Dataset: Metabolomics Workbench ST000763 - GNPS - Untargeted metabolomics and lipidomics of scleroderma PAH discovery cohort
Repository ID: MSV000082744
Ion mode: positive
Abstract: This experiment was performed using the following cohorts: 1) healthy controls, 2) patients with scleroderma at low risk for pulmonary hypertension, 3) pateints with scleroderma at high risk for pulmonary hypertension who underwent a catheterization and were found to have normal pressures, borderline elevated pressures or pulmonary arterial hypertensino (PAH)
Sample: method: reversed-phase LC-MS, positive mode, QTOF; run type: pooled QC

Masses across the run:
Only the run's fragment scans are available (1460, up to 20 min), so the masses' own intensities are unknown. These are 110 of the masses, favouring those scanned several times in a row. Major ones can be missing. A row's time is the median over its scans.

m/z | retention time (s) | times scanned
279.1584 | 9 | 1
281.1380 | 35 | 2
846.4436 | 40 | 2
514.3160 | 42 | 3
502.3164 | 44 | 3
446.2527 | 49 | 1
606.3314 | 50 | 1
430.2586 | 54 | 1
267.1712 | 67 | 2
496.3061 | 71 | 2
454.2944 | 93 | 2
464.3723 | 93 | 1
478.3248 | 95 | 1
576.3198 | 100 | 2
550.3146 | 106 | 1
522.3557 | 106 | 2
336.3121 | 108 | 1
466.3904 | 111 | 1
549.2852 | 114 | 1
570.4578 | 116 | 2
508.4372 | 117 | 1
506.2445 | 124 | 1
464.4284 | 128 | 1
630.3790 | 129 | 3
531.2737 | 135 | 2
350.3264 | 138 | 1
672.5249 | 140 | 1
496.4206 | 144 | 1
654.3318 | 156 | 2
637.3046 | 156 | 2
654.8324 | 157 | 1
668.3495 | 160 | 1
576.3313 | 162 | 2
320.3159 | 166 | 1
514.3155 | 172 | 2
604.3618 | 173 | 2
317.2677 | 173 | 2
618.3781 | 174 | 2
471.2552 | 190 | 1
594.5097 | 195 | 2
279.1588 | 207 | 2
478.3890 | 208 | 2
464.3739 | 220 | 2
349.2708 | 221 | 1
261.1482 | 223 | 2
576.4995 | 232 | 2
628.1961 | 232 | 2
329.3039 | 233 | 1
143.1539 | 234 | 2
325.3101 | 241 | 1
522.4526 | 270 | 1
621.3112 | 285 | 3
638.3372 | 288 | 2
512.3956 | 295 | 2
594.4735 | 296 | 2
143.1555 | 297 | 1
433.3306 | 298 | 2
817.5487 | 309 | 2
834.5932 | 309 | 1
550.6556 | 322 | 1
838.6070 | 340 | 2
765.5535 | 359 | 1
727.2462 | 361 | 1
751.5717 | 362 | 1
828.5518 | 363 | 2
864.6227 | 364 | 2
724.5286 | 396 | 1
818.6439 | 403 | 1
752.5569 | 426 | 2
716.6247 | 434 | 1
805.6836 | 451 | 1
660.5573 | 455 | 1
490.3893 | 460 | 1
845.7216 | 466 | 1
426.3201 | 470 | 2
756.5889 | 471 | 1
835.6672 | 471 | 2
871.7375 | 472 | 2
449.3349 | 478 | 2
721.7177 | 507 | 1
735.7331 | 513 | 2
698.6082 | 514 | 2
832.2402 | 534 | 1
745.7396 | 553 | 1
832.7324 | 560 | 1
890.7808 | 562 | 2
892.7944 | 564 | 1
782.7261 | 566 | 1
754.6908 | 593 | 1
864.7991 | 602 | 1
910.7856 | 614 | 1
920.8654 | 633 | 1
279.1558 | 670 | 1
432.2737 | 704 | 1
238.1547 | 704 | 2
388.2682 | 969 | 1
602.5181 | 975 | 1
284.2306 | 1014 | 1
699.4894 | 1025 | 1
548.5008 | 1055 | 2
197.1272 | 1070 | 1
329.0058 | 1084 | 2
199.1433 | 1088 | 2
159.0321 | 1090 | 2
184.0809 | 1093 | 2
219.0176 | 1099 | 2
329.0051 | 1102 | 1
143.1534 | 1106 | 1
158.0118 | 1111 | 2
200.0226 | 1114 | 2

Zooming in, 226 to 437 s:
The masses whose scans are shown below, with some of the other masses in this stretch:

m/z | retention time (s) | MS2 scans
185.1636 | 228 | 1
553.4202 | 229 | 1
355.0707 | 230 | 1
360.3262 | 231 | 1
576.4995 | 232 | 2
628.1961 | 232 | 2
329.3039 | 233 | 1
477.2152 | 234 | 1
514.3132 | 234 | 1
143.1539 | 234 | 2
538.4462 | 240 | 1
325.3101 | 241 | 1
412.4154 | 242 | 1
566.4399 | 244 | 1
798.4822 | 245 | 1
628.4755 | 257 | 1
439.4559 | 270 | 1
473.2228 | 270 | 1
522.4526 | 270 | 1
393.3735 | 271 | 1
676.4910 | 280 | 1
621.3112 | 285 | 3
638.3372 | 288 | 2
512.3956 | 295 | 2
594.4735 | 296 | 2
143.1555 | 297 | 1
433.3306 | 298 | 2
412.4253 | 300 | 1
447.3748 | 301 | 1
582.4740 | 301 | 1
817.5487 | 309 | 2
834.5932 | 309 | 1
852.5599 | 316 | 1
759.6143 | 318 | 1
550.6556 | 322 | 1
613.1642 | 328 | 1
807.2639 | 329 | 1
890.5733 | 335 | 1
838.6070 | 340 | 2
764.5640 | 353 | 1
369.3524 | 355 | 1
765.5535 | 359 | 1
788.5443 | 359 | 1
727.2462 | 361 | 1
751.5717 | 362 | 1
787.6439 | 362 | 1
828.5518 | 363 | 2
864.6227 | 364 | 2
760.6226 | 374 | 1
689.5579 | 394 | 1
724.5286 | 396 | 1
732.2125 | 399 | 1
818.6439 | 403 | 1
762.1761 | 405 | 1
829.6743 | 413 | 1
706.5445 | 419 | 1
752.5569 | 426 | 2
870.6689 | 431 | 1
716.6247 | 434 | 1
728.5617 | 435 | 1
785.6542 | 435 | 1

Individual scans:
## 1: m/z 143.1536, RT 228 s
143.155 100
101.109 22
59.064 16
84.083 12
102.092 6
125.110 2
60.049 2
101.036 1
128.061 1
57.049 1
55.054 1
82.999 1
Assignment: Tentative composition C8H19N2+. The call may need more than this one scan.

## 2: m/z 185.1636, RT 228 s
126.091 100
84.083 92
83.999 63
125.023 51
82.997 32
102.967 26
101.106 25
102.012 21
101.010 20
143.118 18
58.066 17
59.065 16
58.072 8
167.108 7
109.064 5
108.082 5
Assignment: Tentative composition C10H21N2O+. The call may need more than this one scan.

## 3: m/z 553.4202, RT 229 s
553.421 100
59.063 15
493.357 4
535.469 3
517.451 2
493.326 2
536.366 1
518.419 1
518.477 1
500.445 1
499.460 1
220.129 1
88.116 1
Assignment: Tentative composition C31H57N2O6+. This ion alone may not settle the call.

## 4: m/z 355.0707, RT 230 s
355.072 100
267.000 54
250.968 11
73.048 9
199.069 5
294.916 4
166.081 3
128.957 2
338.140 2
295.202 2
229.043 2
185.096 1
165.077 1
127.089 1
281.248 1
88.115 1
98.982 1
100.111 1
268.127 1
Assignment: Reads as siloxane background ion.

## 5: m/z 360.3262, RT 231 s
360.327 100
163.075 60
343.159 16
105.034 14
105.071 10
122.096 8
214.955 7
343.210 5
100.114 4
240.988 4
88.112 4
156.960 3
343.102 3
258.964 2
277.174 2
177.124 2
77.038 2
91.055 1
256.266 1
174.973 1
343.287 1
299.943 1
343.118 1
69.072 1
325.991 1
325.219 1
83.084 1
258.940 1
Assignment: The ion is C24H42NO+.

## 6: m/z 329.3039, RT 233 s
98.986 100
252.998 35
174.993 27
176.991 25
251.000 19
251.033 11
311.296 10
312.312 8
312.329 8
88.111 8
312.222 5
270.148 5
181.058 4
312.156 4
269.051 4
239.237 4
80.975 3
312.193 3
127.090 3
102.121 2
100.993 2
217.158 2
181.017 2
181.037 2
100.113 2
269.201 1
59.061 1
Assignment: Likely formula C20H40O3 ([M+H]+, ion C20H41O3+). Some main peaks are unassigned, so the spectrum may be mixed.

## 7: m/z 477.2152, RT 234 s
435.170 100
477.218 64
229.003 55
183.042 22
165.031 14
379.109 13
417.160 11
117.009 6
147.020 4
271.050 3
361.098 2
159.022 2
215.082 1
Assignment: Tentative composition C22H39O7P2+.
Peaks:
  477.218: C22H39O7P2+ precursor
  435.170: C19H33O7P2+
  417.160: C19H31O6P2+
  379.109: C15H25O7P2+
  229.003: C5H11O6P2+
  165.031: C5H10O4P+

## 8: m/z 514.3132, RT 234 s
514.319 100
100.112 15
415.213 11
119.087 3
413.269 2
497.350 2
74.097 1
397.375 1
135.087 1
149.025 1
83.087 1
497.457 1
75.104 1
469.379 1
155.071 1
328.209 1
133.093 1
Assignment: Low-mass fragments fit 100.112 C6H14N+, 74.097 C4H12N+.

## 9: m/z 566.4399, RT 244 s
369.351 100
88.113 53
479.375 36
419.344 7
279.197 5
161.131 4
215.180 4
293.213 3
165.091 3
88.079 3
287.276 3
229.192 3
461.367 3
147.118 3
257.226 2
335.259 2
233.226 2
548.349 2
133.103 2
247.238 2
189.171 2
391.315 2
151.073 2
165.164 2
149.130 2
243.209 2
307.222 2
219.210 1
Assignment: The ion is C33H60NO6+.
Peaks:
  479.375: C29H51O5+
  369.351: C27H45+
  279.197: C17H27O3+
  215.180: C16H23+

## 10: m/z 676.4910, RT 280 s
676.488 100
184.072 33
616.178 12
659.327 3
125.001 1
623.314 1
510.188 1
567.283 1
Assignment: Level 3: PC 28:1 | C36H70NO8P | [M+H]+.
Peaks:
  676.488: C36H71NO8P+ precursor
  184.072: C5H15NO4P+

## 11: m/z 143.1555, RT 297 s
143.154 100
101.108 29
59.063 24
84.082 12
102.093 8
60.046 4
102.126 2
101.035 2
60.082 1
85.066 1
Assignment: Tentative composition C8H19N2+. The call may need more than this one scan.
Peaks:
  143.154: C8H19N2+ precursor
  101.108: C5H13N2+
  84.082: C5H10N+
Ranked candidates for C8H18N2 [M+H]+:
  N,N'-di(propan-2-yl)ethene-1,2-diamine, CC(C)NC=CNC(C)C (0.07)
  N,N'-di(propan-2-yl)ethanimidamide, CC(=NC(C)C)NC(C)C (0.04)
  none of these (0.89)

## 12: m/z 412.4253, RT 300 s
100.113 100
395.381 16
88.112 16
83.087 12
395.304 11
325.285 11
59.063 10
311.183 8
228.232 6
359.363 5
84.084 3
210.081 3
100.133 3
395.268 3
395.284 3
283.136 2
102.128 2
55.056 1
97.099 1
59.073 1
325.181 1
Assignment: Low-mass fragments fit 100.113 C6H14N+, 88.112 C5H14N+.

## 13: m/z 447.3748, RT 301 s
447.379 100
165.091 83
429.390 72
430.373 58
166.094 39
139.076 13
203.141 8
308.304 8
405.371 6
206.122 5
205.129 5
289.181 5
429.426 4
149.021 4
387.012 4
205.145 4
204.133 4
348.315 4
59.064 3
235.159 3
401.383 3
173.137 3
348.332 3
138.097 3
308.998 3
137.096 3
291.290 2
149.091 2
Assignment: Tentative composition C29H49O3+. The selected precursor is its M+2 isotope peak.

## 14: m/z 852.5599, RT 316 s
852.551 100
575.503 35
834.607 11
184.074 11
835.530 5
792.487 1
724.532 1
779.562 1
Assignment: The ion is best explained as C43H83NO13P+.
Peaks:
  852.551: C43H83NO13P+ precursor
  835.530: C43H80O13P+
  575.503: C37H67O4+
  184.074: C5H15NO4P+

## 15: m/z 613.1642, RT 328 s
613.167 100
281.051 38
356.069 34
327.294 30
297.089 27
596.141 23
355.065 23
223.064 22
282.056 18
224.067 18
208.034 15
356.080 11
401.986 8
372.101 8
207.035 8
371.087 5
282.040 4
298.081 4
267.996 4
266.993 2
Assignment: Reads as siloxane background ion.

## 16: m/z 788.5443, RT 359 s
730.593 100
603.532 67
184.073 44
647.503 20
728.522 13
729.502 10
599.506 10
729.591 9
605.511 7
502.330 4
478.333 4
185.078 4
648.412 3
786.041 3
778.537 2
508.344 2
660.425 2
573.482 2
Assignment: [M+H]+ of PS 36:2, C42H78NO10P (rule-based lipid annotation).
Peaks:
  729.502: C40H74O9P+
  728.522: C40H75NO8P+
  647.503: C36H72O7P+
  605.511: C38H69O5+
  603.532: C39H71O4+
  599.506: C39H67O4+
  502.330: C26H49NO6P+

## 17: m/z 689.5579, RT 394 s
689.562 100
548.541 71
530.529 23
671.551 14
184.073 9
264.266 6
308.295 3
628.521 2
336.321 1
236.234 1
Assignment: The ion is C38H78N2O6P+.
Peaks:
  689.562: C38H78N2O6P+ precursor
  671.551: C38H76N2O5P+
  548.541: C36H70NO2+
  530.529: C36H68NO+
  308.295: C20H38NO+
  184.073: C5H15NO4P+

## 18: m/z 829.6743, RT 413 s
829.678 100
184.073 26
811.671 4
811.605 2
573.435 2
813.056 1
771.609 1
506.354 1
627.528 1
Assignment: Likely formula C47H93N2O7P ([M+H]+, ion C47H94N2O7P+).
Peaks:
  829.678: C47H94N2O7P+ precursor
  811.671: C47H92N2O6P+
  573.435: C31H62N2O5P+
  184.073: C5H15NO4P+

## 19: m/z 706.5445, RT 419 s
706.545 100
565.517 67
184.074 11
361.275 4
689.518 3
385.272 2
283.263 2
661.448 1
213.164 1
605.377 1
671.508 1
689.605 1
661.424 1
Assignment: Candidate ion formulas, none certain: C38H76NO10+, score 0.71. If C38H76NO10+: fragment formulas: 689.518 C38H73O10+, 565.517 C36H69O4+, 361.275 C23H37O3+.

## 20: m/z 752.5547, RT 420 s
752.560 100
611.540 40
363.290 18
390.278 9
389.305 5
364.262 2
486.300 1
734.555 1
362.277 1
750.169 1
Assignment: Likely formula C43H78NO7P ([M+H]+, ion C43H79NO7P+).
Peaks:
  752.560: C43H79NO7P+ precursor
  611.540: C41H71O3+
  389.305: C25H41O3+
  363.290: C23H39O3+

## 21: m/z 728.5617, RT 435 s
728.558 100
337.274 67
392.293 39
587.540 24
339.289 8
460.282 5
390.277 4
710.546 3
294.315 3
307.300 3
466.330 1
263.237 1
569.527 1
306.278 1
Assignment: [M+H]+ of PE O-36:3, C41H78NO7P.
Peaks:
  728.558: C41H79NO7P+ precursor
  710.546: C41H77NO6P+
  587.540: C39H71O3+
  460.282: C23H43NO6P+
  339.289: C21H39O3+
  337.274: C21H37O3+
  307.300: C21H39O+
  294.315: C20H40N+

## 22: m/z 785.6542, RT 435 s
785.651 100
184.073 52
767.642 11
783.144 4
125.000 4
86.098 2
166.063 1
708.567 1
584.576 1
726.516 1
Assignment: [M+H]+ of SM 40:2;O2, C45H89N2O6P (rule-based lipid annotation).
Peaks:
  785.651: C45H90N2O6P+ precursor
  767.642: C45H88N2O5P+
  184.073: C5H15NO4P+
  125.000: C2H6O4P+

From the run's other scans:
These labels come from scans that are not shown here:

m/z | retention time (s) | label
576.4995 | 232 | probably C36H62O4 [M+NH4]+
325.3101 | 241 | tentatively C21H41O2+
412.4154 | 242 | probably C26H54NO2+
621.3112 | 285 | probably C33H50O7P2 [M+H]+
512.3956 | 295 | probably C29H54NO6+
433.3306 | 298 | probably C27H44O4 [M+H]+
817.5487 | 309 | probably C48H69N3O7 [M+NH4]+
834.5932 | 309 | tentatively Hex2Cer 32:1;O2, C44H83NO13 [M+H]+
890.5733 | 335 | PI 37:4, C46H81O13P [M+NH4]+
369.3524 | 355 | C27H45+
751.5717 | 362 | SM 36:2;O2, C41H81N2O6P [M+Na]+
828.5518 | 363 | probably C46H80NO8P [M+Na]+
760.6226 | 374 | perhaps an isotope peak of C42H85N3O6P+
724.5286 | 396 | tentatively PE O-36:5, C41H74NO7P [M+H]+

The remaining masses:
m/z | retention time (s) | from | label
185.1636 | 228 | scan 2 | tentatively C10H21N2O+
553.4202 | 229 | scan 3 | tentatively C31H57N2O6+
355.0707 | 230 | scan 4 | probably a siloxane background ion
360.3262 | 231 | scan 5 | probably C24H42NO+
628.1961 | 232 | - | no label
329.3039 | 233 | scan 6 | probably C20H40O3 [M+H]+ (the spectrum may be mixed)
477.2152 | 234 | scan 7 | tentatively C22H39O7P2+
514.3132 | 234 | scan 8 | no label
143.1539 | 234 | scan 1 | tentatively C8H19N2+
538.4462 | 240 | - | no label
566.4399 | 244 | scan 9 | C33H60NO6+
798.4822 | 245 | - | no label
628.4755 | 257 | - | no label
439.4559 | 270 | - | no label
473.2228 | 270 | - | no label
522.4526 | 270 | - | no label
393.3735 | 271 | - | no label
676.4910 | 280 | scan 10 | PC 28:1, C36H70NO8P [M+H]+
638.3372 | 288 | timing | probably [M+NH4]+ of the molecule that gives 621.3112 (C33H50O7P2)
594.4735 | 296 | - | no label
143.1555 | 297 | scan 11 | tentatively C8H19N2+
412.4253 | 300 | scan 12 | no label
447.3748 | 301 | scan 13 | perhaps an isotope peak of C29H49O3+
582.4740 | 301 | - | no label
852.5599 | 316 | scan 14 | C43H83NO13P+
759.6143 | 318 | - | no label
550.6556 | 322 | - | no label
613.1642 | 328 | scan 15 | probably a siloxane background ion
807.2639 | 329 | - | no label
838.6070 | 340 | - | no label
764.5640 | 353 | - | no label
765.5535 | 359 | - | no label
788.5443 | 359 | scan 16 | PS 36:2, C42H78NO10P [M+H]+
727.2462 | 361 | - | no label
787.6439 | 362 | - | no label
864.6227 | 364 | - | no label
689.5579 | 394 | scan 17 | C38H78N2O6P+
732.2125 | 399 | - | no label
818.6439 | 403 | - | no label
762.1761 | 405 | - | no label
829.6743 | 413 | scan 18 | probably C47H93N2O7P [M+H]+
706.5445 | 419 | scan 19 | no label
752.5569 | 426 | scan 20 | probably C43H78NO7P [M+H]+
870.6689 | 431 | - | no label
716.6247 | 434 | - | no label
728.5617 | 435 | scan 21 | PE O-36:3, C41H78NO7P [M+H]+
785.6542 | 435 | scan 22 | SM 40:2;O2, C45H89N2O6P [M+H]+

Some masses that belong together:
- At 285 s, 2 masses probably come from one molecule, C33H50O7P2: 621.3112 [M+H]+ and 638.3372 [M+NH4]+.